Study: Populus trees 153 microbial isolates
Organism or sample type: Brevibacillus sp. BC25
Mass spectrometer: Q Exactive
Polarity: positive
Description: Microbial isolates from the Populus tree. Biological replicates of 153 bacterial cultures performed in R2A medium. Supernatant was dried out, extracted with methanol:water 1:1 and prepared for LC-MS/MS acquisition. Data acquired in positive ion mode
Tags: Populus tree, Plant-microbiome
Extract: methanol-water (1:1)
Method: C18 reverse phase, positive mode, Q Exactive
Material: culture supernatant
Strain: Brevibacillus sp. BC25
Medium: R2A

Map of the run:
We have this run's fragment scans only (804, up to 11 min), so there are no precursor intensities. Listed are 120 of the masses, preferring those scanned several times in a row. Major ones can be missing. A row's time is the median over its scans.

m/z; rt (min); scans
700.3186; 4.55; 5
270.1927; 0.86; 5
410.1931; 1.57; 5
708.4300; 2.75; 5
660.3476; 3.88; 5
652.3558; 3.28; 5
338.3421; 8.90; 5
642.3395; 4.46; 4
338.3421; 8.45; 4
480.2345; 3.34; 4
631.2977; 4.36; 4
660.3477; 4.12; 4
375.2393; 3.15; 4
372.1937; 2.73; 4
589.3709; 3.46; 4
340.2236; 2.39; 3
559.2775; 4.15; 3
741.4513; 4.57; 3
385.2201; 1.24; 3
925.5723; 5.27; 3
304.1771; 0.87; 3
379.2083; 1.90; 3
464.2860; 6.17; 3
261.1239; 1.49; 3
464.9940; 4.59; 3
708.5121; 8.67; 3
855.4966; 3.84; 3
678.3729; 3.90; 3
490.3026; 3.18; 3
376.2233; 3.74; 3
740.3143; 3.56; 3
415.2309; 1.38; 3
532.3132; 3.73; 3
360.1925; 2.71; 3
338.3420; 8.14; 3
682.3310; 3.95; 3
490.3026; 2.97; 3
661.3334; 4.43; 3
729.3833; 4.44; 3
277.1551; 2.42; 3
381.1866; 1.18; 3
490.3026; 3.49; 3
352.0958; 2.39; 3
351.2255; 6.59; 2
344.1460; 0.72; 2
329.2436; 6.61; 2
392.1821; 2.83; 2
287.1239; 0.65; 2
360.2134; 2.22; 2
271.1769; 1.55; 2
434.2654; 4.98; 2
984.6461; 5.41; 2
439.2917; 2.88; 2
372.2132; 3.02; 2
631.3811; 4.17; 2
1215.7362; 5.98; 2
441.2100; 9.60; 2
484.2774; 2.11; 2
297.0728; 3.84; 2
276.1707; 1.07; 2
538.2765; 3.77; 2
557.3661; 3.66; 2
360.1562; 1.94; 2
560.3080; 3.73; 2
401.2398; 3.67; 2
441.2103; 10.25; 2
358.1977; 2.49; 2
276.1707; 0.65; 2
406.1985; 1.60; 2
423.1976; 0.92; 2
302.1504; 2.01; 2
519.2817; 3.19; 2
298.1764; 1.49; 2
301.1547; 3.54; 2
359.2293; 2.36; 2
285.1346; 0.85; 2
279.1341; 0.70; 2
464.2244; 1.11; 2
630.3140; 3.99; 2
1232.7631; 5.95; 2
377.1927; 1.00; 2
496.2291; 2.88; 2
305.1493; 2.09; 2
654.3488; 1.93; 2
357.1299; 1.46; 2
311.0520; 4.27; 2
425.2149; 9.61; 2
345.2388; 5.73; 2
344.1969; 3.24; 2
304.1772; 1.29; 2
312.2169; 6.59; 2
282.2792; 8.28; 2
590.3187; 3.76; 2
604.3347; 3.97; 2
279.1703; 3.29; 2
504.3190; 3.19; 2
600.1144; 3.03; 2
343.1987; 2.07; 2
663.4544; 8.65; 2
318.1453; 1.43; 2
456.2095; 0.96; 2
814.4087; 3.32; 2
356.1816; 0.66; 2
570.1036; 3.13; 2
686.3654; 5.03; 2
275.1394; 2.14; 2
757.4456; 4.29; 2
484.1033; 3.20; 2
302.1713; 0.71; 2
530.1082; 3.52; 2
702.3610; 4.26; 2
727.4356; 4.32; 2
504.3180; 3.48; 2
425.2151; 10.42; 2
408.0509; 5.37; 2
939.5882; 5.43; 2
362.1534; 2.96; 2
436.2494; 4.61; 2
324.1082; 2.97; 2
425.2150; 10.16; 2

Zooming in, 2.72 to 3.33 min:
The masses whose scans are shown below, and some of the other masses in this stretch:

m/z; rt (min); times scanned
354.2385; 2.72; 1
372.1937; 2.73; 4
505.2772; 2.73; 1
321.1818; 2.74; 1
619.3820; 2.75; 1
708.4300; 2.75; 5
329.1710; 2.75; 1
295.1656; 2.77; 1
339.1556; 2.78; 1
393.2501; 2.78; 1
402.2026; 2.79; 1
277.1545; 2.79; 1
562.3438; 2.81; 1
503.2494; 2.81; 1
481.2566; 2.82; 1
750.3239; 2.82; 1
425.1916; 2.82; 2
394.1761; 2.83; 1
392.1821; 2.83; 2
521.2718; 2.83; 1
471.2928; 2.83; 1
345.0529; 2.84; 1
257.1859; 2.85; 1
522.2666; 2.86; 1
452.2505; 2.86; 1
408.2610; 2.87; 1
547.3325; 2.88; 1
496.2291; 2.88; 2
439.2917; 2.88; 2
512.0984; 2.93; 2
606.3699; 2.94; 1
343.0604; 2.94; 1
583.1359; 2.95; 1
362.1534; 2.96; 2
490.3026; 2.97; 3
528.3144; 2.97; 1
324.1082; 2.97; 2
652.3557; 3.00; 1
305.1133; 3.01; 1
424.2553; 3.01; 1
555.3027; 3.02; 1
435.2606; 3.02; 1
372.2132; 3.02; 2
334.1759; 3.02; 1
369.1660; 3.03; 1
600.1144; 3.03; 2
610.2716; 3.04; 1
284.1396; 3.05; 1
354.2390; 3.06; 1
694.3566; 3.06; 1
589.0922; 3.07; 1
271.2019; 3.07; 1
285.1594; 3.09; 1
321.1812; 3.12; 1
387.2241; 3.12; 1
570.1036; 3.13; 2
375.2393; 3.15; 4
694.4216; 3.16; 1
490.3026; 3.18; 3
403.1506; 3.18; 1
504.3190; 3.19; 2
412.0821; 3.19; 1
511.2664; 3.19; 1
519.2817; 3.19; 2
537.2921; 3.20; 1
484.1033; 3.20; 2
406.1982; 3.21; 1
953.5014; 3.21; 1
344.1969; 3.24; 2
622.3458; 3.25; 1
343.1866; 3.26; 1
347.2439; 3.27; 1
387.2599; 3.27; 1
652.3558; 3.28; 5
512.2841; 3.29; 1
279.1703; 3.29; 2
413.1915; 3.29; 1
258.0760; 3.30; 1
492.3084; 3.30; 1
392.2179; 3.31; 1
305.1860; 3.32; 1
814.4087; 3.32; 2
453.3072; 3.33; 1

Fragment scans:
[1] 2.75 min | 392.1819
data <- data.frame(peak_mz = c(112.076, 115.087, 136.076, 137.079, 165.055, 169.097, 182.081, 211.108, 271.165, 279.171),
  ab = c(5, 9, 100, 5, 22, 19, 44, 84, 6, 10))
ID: C19H26N3O6+; most likely C19H25N3O6 as [M+H]+. No structure assigned.
Annotated peaks: 112.076: C6H10NO+; 115.087: C5H11N2O+; 136.076: C8H10NO+; 165.055: C9H9O3+; 169.097: C8H13N2O2+; 182.081: C9H12NO3+; 211.108: C10H15N2O3+; 271.165: C13H23N2O4+; 279.171: C15H23N2O3+

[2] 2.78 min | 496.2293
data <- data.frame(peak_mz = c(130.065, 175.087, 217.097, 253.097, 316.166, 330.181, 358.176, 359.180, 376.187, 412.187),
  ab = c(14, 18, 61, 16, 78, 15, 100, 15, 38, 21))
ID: C23H34N3O9+; most likely C23H33N3O9 as [M+H]+. No structure assigned. Likely class: Carboxylic acids and derivatives.
Annotated peaks: 130.065: C9H8N+; 175.087: C10H11N2O+; 217.097: C12H13N2O2+; 253.097: C15H13N2O2+; 316.166: C17H22N3O3+; 330.181: C18H24N3O3+; 358.176: C19H24N3O4+; 376.187: C19H26N3O5+; 412.187: C22H26N3O5+

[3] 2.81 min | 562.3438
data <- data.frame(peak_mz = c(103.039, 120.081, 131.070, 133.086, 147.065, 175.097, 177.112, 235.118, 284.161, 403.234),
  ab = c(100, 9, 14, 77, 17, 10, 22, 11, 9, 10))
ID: C24H52NO13+; most likely C24H48O13 as [M+NH4]+. No structure assigned.
Annotated peaks: 103.039: C4H7O3+; 131.070: C6H11O3+; 133.086: C6H13O3+; 147.065: C6H11O4+; 175.097: C8H15O4+; 177.112: C8H17O4+; 235.118: C10H19O6+

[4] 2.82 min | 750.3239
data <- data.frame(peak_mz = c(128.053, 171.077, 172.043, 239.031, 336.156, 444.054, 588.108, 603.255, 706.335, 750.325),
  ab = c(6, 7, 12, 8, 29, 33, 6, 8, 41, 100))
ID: Losses from the precursor: CO2 to 706.335. Small ions: 171.077 C7H11N2O3+. Formula candidates: C40H52N3O7S2+ 0.27.

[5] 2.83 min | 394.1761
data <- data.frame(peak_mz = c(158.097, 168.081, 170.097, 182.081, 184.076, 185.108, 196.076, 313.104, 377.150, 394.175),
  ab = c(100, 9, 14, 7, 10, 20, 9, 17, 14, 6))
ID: C22H24N3O4+; most likely C22H23N3O4 as [M+H]+. No structure assigned.
Annotated peaks: 158.097: C11H12N+; 168.081: C12H10N+; 170.097: C12H12N+; 182.081: C9H12NO3+; 184.076: C12H10NO+; 185.108: C12H13N2+; 196.076: C13H10NO+; 377.150: C22H21N2O4+; 394.175: C22H24N3O4+ precursor
Ranked candidates for C22H23N3O4 [M+H]+: 0.16 CC1NC(C(=O)NC(Cc2ccc(O)cc2)C(=O)O)Cc2c1[nH]c1ccccc21 (in silico); 0.84 not listed

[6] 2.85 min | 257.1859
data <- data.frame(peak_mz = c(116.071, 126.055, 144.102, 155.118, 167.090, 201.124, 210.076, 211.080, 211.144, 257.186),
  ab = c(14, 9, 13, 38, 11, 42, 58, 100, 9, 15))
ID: C13H25N2O3+; most likely C13H24N2O3 as [M+H]+. No structure assigned. Much of the strong signal is not assigned to this ion.

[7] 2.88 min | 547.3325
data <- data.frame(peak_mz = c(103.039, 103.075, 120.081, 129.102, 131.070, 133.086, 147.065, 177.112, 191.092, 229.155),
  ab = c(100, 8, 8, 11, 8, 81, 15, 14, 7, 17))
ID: Small ions: 147.065 C6H11O4+, 133.086 C6H13O3+, 131.070 C6H11O3+, 129.102 C6H13N2O+, 103.075 C5H11O2+, 103.039 C4H7O3+. Often a marker: 133.086 (polyethylene glycol unit); isomers are possible.

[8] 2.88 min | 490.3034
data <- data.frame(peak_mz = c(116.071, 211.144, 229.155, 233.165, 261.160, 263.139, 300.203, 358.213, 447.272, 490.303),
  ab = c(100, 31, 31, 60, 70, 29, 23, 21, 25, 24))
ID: C25H40N5O5+; most likely C25H39N5O5 as [M+H]+. No structure assigned. Likely class: Polypeptides.
Annotated peaks: 116.071: C5H10NO2+; 211.144: C11H19N2O2+; 229.155: C11H21N2O3+; 233.165: C14H21N2O+; 261.160: C15H21N2O2+; 263.139: C14H19N2O3+; 300.203: C13H26N5O3+; 358.213: C20H28N3O3+; 447.272: C24H37N3O5+•; 490.303: C25H40N5O5+ precursor

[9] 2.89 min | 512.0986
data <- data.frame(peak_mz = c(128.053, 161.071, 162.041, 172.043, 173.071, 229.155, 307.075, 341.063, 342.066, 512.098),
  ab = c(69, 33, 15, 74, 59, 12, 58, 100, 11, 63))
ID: Small ions: 162.041 C6H4N5O+.

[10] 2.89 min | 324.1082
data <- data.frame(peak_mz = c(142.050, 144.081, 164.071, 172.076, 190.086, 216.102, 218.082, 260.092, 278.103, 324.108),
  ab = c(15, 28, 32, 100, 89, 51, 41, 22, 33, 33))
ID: C15H18NO7+; most likely C15H17NO7 as [M+H]+. No structure assigned. Likely class: Carboxylic acids and derivatives.
Annotated peaks: 142.050: C6H8NO3+; 144.081: C10H10N+; 164.071: C9H10NO2+; 172.076: C11H10NO+; 190.086: C11H12NO2+; 216.102: C13H14NO2+; 218.082: C12H12NO3+; 260.092: C14H14NO4+; 278.103: C14H16NO5+; 324.108: C15H18NO7+ precursor

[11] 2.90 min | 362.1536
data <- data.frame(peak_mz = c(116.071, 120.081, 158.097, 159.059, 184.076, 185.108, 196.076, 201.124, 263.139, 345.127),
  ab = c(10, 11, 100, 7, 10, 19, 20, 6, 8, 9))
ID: C18H24N3O3S+; most likely C18H23N3O3S as [M+H]+. No structure assigned. Likely class: Carboxylic acids and derivatives.
Annotated peaks: 116.071: C5H10NO2+; 158.097: C11H12N+; 159.059: C6H11N2OS+; 185.108: C12H13N2+; 201.124: C9H17N2O3+; 263.139: C14H19N2O3+; 345.127: C18H21N2O3S+
Ranked candidates for C18H23N3O3S [M+H]+: 0.18 CSCCC(NC(=O)C1Cc2c([nH]c3ccccc23)C(C)N1)C(=O)O (in silico); 0.82 not listed

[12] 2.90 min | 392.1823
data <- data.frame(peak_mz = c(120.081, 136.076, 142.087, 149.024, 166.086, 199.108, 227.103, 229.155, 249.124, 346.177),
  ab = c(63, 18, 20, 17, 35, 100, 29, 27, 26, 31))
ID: C19H26N3O6+; most likely C19H25N3O6 as [M+H]+. No structure assigned.
Annotated peaks: 136.076: C8H10NO+; 142.087: C7H12NO2+; 149.024: C8H5O3+; 166.086: C9H12NO2+; 199.108: C9H15N2O3+; 227.103: C10H15N2O4+; 229.155: C11H21N2O3+; 249.124: C13H17N2O3+; 346.177: C18H24N3O4+

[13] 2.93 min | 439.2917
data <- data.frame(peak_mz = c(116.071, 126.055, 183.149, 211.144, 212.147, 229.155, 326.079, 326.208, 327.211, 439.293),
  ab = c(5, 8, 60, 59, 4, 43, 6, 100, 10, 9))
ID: C22H39N4O5+; most likely C22H38N4O5 as [M+H]+. No structure assigned. Likely class: Polypeptides.
Annotated peaks: 116.071: C5H10NO2+; 126.055: C6H8NO2+; 183.149: C10H19N2O+; 211.144: C11H19N2O2+; 229.155: C11H21N2O3+; 326.208: C16H28N3O4+; 439.293: C22H39N4O5+ precursor
Ranked candidates for C22H38N4O5 [M+H]+: 0.09 CC(C)CC(N)C(=O)N1CCCC1C(=O)N1CCCC1C(=O)NC(CC(C)C)C(=O)O; 0.07 CCC(C)C(N)C(=O)N1CCCC1C(=O)N1CCCC1C(=O)NC(CC(C)C)C(=O)O (in silico); 0.04 CCC(C)C(NC(=O)C1CCCN1C(=O)C1CCCN1C(=O)C(N)CC(C)C)C(=O)O (in silico); 0.04 CCC(C)C(N)C(=O)N1CCCC1C(=O)N1CCCC1C(=O)NC(C(=O)O)C(C)CC (in silico); 0.76 not listed

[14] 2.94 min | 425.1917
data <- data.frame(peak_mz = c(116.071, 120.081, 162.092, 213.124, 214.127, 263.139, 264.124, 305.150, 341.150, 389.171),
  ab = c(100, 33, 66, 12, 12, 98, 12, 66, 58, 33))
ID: C20H29N2O8+; most likely C20H28N2O8 as [M+H]+. No structure assigned.
Annotated peaks: 116.071: C5H10NO2+; 162.092: C10H12NO+; 213.124: C10H17N2O3+; 263.139: C14H19N2O3+; 264.124: C14H18NO4+; 305.150: C16H21N2O4+; 341.150: C19H21N2O4+; 389.171: C20H25N2O6+

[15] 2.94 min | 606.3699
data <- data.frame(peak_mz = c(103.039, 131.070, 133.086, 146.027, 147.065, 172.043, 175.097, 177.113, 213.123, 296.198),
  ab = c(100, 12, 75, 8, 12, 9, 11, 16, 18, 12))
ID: Small ions: 147.065 C6H11O4+, 133.086 C6H13O3+, 131.070 C6H11O3+, 103.039 C4H7O3+. Often a marker: 133.086 (polyethylene glycol unit); isomers are possible.

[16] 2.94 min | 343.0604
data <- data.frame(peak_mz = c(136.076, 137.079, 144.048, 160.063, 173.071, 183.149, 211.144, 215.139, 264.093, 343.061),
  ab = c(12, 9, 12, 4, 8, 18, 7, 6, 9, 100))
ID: Small ions: 136.076 C8H10NO+. Often a marker: 136.076 (tyrosine immonium); isomers are possible.

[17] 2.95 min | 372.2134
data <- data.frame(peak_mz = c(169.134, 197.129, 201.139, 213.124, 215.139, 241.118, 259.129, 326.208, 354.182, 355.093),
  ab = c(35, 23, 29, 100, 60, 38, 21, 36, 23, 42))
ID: C17H30N3O6+; most likely C17H29N3O6 as [M+H]+. No structure assigned.
Annotated peaks: 169.134: C9H17N2O+; 197.129: C10H17N2O2+; 201.139: C13H17N2+; 213.124: C10H17N2O3+; 215.139: C10H19N2O3+; 241.118: C11H17N2O4+; 259.129: C11H19N2O5+; 326.208: C16H28N3O4+

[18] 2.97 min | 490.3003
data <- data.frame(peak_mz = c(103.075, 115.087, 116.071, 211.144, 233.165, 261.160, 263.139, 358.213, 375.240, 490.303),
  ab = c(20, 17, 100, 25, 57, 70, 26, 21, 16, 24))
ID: C25H40N5O5+; most likely C25H39N5O5 as [M+H]+. No structure assigned. Likely class: Polypeptides.
Annotated peaks: 103.075: C5H11O2+; 115.087: C5H11N2O+; 116.071: C5H10NO2+; 211.144: C11H19N2O2+; 233.165: C14H21N2O+; 261.160: C15H21N2O2+; 263.139: C14H19N2O3+; 358.213: C20H28N3O3+; 375.240: C20H31N4O3+; 490.303: C25H40N5O5+ precursor

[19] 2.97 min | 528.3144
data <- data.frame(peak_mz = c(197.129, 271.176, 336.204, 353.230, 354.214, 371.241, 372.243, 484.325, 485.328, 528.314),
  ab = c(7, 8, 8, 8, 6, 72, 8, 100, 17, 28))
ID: Losses from the precursor: CO2 to 484.325.

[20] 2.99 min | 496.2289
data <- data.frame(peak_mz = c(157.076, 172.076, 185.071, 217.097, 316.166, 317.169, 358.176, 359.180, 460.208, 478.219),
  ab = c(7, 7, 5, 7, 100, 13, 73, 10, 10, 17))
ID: C23H34N3O9+; most likely C23H33N3O9 as [M+H]+. No structure assigned. Likely class: Carboxylic acids and derivatives.
Annotated peaks: 157.076: C10H9N2+; 172.076: C11H10NO+; 185.071: C11H9N2O+; 217.097: C12H13N2O2+; 316.166: C17H22N3O3+; 358.176: C19H24N3O4+; 460.208: C23H30N3O7+; 478.219: C23H32N3O8+

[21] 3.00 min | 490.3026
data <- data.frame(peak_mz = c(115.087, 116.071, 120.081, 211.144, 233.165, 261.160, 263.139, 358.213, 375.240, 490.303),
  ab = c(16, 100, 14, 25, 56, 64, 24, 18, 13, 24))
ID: C25H40N5O5+; most likely C25H39N5O5 as [M+H]+. No structure assigned. Likely class: Polypeptides.
Annotated peaks: 115.087: C5H11N2O+; 116.071: C5H10NO2+; 211.144: C11H19N2O2+; 233.165: C14H21N2O+; 261.160: C15H21N2O2+; 263.139: C14H19N2O3+; 358.213: C20H28N3O3+; 375.240: C20H31N4O3+; 490.303: C25H40N5O5+ precursor

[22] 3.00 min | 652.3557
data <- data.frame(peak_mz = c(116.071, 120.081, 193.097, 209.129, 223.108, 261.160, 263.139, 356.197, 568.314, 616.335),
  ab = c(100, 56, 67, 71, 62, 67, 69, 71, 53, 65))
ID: C31H50N5O10+; most likely C31H49N5O10 as [M+H]+. No structure assigned.
Annotated peaks: 116.071: C5H10NO2+; 193.097: C10H13N2O2+; 209.129: C11H17N2O2+; 223.108: C11H15N2O3+; 261.160: C15H21N2O2+; 263.139: C14H19N2O3+; 356.197: C20H26N3O3+; 616.335: C31H46N5O8+

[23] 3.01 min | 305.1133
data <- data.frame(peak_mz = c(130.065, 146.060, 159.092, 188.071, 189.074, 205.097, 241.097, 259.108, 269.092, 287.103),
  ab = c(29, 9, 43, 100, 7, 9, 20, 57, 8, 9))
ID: 2-(3-carboxypropanoylamino)-3-indol-3-ylpropanoic acid, C15H16N2O5, [M+H]+, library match (level 2). SMILES c1ccc2[nH]cc(CC(NC(=O)CCC(=O)O)C(=O)O)c2c1. Belongs to Organic acids and derivatives > Carboxylic acids and derivatives.
Annotated peaks: 130.065: C9H8N+ indolylmethyl (quinolinium); 146.060: C9H8NO+; 159.092: C10H11N2+ tryptophan immonium; 188.071: C11H10NO2+; 205.097: C11H13N2O2+; 241.097: C14H13N2O2+; 259.108: C14H15N2O3+; 269.092: C15H13N2O3+; 287.103: C15H15N2O4+

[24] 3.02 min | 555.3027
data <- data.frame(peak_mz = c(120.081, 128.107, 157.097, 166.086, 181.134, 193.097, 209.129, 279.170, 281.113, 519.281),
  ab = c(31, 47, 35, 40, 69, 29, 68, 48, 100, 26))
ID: Tentative composition C26H43N4O9+.
Annotated peaks: 128.107: C7H14NO+; 157.097: C7H13N2O2+; 166.086: C9H12NO2+; 181.134: C10H17N2O+; 193.097: C10H13N2O2+; 209.129: C11H17N2O2+; 279.170: C15H23N2O3+; 281.113: C13H17N2O5+; 519.281: C26H39N4O7+

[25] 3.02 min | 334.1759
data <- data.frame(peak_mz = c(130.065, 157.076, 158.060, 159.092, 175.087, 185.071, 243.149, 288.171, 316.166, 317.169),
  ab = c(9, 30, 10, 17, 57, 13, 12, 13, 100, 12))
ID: C17H24N3O4+; most likely C17H23N3O4 as [M+H]+. No structure assigned. Likely class: Carboxylic acids and derivatives.
Annotated peaks: 130.065: C9H8N+; 157.076: C10H9N2+; 158.060: C10H8NO+; 159.092: C10H11N2+; 175.087: C10H11N2O+; 185.071: C11H9N2O+; 243.149: C15H19N2O+; 288.171: C16H22N3O2+; 316.166: C17H22N3O3+
Ranked candidates for C17H23N3O4 [M+H]+: 0.09 CC(C)CC(NC(=O)C(N)CC1C(=O)Nc2ccccc21)C(=O)O; 0.06 CCC(C)C(NC(=O)C1CC2(O)c3ccccc3NC2N1)C(=O)O (in silico); 0.03 CC(C)CC(NC(=O)C1CC2(O)c3ccccc3NC2N1)C(=O)O (in silico); 0.82 not listed

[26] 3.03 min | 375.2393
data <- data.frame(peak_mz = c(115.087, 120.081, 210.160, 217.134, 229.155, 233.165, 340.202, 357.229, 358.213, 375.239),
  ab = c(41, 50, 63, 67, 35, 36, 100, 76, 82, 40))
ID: Ion formula C20H31N4O3+; adduct and structure open. Likely class: Carboxylic acids and derivatives.
Annotated peaks: 115.087: C5H11N2O+; 210.160: C11H20N3O+; 217.134: C13H17N2O+; 229.155: C11H21N2O3+; 233.165: C14H21N2O+; 340.202: C20H26N3O2+; 357.229: C20H29N4O2+; 358.213: C20H28N3O3+; 375.239: C20H31N4O3+ precursor

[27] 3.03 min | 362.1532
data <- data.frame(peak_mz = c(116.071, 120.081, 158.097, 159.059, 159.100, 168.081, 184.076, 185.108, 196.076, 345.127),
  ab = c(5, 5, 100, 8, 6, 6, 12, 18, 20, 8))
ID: C18H24N3O3S+; most likely C18H23N3O3S as [M+H]+. No structure assigned. Likely class: Carboxylic acids and derivatives.
Annotated peaks: 116.071: C5H10NO2+; 158.097: C11H12N+; 159.059: C6H11N2OS+; 185.108: C12H13N2+; 345.127: C18H21N2O3S+
Ranked candidates for C18H23N3O3S [M+H]+: 0.18 CSCCC(NC(=O)C1Cc2c([nH]c3ccccc23)C(C)N1)C(=O)O (in silico); 0.82 not listed

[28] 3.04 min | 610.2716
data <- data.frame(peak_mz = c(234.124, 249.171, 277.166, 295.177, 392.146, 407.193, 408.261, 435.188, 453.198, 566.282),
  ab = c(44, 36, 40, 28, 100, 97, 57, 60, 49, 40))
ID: Losses from the precursor: CO2 to 566.282, C8H13NO5 to 407.193.

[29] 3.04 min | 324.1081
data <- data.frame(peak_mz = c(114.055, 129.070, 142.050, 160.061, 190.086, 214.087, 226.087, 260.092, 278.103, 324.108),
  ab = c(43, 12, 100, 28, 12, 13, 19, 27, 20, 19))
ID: C15H18NO7+; most likely C15H17NO7 as [M+H]+. No structure assigned. Likely class: Carboxylic acids and derivatives.
Annotated peaks: 114.055: C5H8NO2+; 129.070: C10H9+; 142.050: C6H8NO3+; 160.061: C6H10NO4+; 190.086: C11H12NO2+; 214.087: C13H12NO2+; 226.087: C14H12NO2+; 260.092: C14H14NO4+; 278.103: C14H16NO5+; 324.108: C15H18NO7+ precursor

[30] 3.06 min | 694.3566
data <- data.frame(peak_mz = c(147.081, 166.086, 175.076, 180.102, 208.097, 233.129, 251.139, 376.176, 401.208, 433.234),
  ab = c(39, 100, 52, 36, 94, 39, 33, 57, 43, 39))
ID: Unassigned.

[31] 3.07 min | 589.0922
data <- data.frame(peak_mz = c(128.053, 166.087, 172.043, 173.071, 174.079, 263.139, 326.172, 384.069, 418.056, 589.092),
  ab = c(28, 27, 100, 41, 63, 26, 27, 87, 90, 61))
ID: No confident match or formula.

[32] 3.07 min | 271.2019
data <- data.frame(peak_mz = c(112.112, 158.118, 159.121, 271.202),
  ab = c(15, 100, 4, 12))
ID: C14H27N2O3+; most likely C14H26N2O3 as [M+H]+. No structure assigned. Likely class: Carboxylic acids and derivatives.
Annotated peaks: 112.112: C7H14N+; 158.118: C8H16NO2+; 271.202: C14H27N2O3+ precursor
Ranked candidates for C14H26N2O3 [M+H]+: 0.45 CC(C)CC(NC(C)C(=O)NC1CCCC1)C(=O)O; 0.19 CC(C)CC(NC(C)C(=O)N1CCCCC1)C(=O)O; 0.36 not listed

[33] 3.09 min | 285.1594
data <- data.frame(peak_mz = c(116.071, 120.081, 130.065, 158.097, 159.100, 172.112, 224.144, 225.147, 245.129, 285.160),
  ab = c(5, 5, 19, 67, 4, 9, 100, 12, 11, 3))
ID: C17H21N2O2+; most likely C17H20N2O2 as [M+H]+. No structure assigned. Likely class: Indoles and derivatives.
Annotated peaks: 116.071: C5H10NO2+; 130.065: C9H8N+; 158.097: C11H12N+; 172.112: C12H14N+; 224.144: C16H18N+; 245.129: C14H17N2O2+; 285.160: C17H21N2O2+ precursor
Ranked candidates for C17H20N2O2 [M+H]+: 0.18 Cc1ccc2[nH]c3c(c2c1)CCN1C(=O)OC(C)(C)C31C; 0.11 Cc1[nH]c2cccc3c2c1CCN1C(=O)OC(C)(C)C31C; 0.71 not listed

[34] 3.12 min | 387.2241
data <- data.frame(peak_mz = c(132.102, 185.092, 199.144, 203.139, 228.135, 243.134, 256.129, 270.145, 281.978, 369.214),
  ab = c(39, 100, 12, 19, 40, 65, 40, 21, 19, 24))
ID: C17H31N4O6+; most likely C17H30N4O6 as [M+H]+. No structure assigned.
Annotated peaks: 132.102: C6H14NO2+; 185.092: C8H13N2O3+; 199.144: C10H19N2O2+; 203.139: C9H19N2O3+; 228.135: C10H18N3O3+; 243.134: C11H19N2O4+; 256.129: C11H18N3O4+; 270.145: C12H20N3O4+; 369.214: C17H29N4O5+

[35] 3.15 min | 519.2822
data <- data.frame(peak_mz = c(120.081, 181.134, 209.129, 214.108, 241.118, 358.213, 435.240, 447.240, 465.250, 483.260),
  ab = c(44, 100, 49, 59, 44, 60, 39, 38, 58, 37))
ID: C26H39N4O7+; most likely C26H38N4O7 as [M+H]+. No structure assigned.
Annotated peaks: 181.134: C10H17N2O+; 209.129: C11H17N2O2+; 214.108: C10H16NO4+; 241.118: C11H17N2O4+; 358.213: C20H28N3O3+; 465.250: C26H33N4O4+; 483.260: C26H35N4O5+

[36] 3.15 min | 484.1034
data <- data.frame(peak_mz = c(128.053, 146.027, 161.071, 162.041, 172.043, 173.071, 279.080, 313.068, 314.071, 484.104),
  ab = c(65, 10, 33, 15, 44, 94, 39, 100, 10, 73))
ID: C20H26N3O5S3+; most likely C20H25N3O5S3 as [M+H]+. No structure assigned. Likely class: Carboxylic acids and derivatives.
Annotated peaks: 128.053: C6H10NS+; 146.027: C5H8NO2S+; 161.071: C9H9N2O+; 172.043: C7H10NO2S+; 173.071: C10H9N2O+; 279.080: C13H15N2O3S+; 313.068: C13H17N2O3S2+; 484.104: C20H26N3O5S3+ precursor

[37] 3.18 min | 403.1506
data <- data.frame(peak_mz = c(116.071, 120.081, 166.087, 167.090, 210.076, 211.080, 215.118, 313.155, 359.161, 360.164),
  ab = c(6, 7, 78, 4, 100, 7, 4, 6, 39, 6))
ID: C20H23N2O7+; most likely C20H22N2O7 as [M+H]+. No structure assigned. Likely class: Carboxylic acids and derivatives.
Annotated peaks: 116.071: C5H10NO2+; 166.087: C9H12NO2+; 210.076: C10H12NO4+; 215.118: C13H15N2O+; 313.155: C18H21N2O3+; 359.161: C19H23N2O5+

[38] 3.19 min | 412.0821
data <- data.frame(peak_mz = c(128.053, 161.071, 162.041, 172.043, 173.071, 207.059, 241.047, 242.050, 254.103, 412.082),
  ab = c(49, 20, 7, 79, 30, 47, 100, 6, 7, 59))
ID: Formula candidates: C16H18N3O8S+ 0.11.

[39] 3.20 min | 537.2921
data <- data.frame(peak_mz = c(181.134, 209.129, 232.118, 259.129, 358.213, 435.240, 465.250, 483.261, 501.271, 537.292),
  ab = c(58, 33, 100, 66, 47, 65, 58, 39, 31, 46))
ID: C26H41N4O8+; most likely C26H40N4O8 as [M+H]+. No structure assigned. Likely class: Carboxylic acids and derivatives.
Annotated peaks: 181.134: C10H17N2O+; 209.129: C11H17N2O2+; 232.118: C10H18NO5+; 259.129: C11H19N2O5+; 358.213: C20H28N3O3+; 483.261: C26H35N4O5+; 501.271: C26H37N4O6+; 537.292: C26H41N4O8+ precursor

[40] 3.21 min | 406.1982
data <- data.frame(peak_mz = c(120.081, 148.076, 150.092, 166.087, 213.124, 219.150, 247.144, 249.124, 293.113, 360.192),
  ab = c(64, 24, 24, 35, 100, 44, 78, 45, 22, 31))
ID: C20H28N3O6+; most likely C20H27N3O6 as [M+H]+. No structure assigned.
Annotated peaks: 148.076: C9H10NO+; 150.092: C9H12NO+; 166.087: C9H12NO2+; 213.124: C10H17N2O3+; 219.150: C13H19N2O+; 247.144: C14H19N2O2+; 249.124: C13H17N2O3+; 293.113: C14H17N2O5+; 360.192: C19H26N3O4+

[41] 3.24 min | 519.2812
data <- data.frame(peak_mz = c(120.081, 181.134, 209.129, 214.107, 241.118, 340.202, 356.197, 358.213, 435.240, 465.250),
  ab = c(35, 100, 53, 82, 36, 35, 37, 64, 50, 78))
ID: Comes out with scan 39, and together they fit one molecule, C26H40N4O8, as [M+H]+ there and [M+H-H2O]+ here. The ion is then C26H39N4O7+.
Annotated peaks: 181.134: C10H17N2O+; 209.129: C11H17N2O2+; 214.107: C10H16NO4+; 241.118: C11H17N2O4+; 340.202: C20H26N3O2+; 356.197: C20H26N3O3+; 358.213: C20H28N3O3+; 465.250: C26H33N4O4+

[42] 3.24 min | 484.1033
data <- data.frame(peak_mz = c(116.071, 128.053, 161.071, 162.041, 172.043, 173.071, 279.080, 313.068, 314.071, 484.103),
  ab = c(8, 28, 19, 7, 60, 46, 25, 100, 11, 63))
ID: C20H26N3O5S3+; most likely C20H25N3O5S3 as [M+H]+. No structure assigned. Likely class: Carboxylic acids and derivatives.
Annotated peaks: 116.071: C5H10NO2+; 128.053: C6H10NS+; 161.071: C9H9N2O+; 172.043: C7H10NO2S+; 173.071: C10H9N2O+; 279.080: C13H15N2O3S+; 313.068: C13H17N2O3S2+; 484.103: C20H26N3O5S3+ precursor

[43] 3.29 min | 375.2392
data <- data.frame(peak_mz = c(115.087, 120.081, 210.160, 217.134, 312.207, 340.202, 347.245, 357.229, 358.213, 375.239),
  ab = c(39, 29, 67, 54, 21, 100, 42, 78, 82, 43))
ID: Ion formula C20H31N4O3+; adduct and structure open. Likely class: Carboxylic acids and derivatives.
Annotated peaks: 115.087: C5H11N2O+; 210.160: C11H20N3O+; 217.134: C13H17N2O+; 312.207: C19H26N3O+; 340.202: C20H26N3O2+; 347.245: C19H31N4O2+; 357.229: C20H29N4O2+; 358.213: C20H28N3O3+; 375.239: C20H31N4O3+ precursor

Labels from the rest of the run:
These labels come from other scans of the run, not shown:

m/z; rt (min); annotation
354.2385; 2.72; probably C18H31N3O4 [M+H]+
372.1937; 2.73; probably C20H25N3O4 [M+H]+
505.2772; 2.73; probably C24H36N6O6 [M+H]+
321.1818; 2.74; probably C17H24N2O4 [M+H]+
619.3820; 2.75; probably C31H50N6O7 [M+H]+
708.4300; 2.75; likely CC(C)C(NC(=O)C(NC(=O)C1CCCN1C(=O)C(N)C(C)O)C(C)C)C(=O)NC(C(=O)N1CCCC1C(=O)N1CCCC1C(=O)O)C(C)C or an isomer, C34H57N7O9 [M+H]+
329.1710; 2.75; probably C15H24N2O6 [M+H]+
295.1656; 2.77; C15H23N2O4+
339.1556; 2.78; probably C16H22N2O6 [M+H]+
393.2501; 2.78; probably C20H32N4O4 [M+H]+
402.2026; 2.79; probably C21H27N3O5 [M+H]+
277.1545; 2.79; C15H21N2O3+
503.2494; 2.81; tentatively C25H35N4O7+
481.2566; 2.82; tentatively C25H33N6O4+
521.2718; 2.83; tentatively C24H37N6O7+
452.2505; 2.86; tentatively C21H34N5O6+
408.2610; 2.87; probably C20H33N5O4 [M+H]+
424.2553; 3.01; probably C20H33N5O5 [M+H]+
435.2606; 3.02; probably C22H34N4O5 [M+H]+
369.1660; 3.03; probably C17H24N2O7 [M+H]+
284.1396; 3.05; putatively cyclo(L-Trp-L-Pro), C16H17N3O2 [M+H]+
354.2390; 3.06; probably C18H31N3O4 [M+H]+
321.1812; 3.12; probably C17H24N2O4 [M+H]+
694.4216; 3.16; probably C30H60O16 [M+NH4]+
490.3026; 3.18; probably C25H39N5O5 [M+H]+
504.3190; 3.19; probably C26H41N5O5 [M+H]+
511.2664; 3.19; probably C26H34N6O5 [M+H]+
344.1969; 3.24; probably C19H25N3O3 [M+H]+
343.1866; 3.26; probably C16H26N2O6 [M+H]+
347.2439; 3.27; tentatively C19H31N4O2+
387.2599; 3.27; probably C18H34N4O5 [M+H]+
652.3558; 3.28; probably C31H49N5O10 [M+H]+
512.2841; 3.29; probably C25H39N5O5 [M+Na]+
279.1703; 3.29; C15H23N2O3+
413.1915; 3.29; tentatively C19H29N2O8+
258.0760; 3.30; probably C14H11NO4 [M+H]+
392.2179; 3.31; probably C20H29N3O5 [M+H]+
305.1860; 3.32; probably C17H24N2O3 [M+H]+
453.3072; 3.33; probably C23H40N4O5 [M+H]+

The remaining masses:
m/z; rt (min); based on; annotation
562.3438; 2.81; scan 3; probably C24H48O13 [M+NH4]+, in a PEG-type series, so probably a contaminant
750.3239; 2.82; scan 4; unknown
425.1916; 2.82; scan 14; probably C20H28N2O8 [M+H]+
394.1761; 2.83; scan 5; probably C22H23N3O4 [M+H]+
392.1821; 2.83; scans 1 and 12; probably C19H25N3O6 [M+H]+
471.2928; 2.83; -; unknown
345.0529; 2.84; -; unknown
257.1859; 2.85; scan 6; probably C13H24N2O3 [M+H]+ (the spectrum may be mixed)
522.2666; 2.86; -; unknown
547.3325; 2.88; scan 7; unknown
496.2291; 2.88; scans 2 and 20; probably C23H33N3O9 [M+H]+
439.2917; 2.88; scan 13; probably C22H38N4O5 [M+H]+
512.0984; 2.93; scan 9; unknown
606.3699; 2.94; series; probably an ethoxylated polymer, in a series with steps of C2H4O
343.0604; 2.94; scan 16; unknown
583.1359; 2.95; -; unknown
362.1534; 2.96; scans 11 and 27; probably C18H23N3O3S [M+H]+
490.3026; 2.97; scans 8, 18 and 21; probably C25H39N5O5 [M+H]+
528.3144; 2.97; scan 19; unknown
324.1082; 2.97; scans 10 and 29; probably C15H17NO7 [M+H]+
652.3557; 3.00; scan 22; probably C31H49N5O10 [M+H]+
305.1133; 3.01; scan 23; putatively 2-(3-carboxypropanoylamino)-3-indol-3-ylpropanoic acid, C15H16N2O5 [M+H]+
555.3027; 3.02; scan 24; tentatively C26H43N4O9+
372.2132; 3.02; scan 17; probably C17H29N3O6 [M+H]+
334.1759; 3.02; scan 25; probably C17H23N3O4 [M+H]+
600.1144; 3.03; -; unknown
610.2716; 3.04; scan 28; unknown
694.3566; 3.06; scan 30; unknown
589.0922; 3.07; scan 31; unknown
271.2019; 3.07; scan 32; probably C14H26N2O3 [M+H]+
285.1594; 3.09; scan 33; probably C17H20N2O2 [M+H]+
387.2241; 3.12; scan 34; probably C17H30N4O6 [M+H]+
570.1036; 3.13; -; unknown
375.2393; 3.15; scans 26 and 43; C20H31N4O3+
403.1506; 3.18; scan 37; probably C20H22N2O7 [M+H]+
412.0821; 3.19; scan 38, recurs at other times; unknown (perhaps background, or a peak's tail)
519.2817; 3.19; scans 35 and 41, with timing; probably [M+H-H2O]+ of the molecule that gives 537.2921 (C26H40N4O8)
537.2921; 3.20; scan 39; probably C26H40N4O8 [M+H]+
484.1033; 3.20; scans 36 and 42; probably C20H25N3O5S3 [M+H]+
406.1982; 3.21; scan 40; probably C20H27N3O6 [M+H]+
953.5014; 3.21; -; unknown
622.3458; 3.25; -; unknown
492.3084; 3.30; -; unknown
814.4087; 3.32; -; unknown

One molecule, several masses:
- At 3.20 min, 2 masses probably come from one molecule, C26H40N4O8: 537.2921 [M+H]+ and 519.2817 [M+H-H2O]+.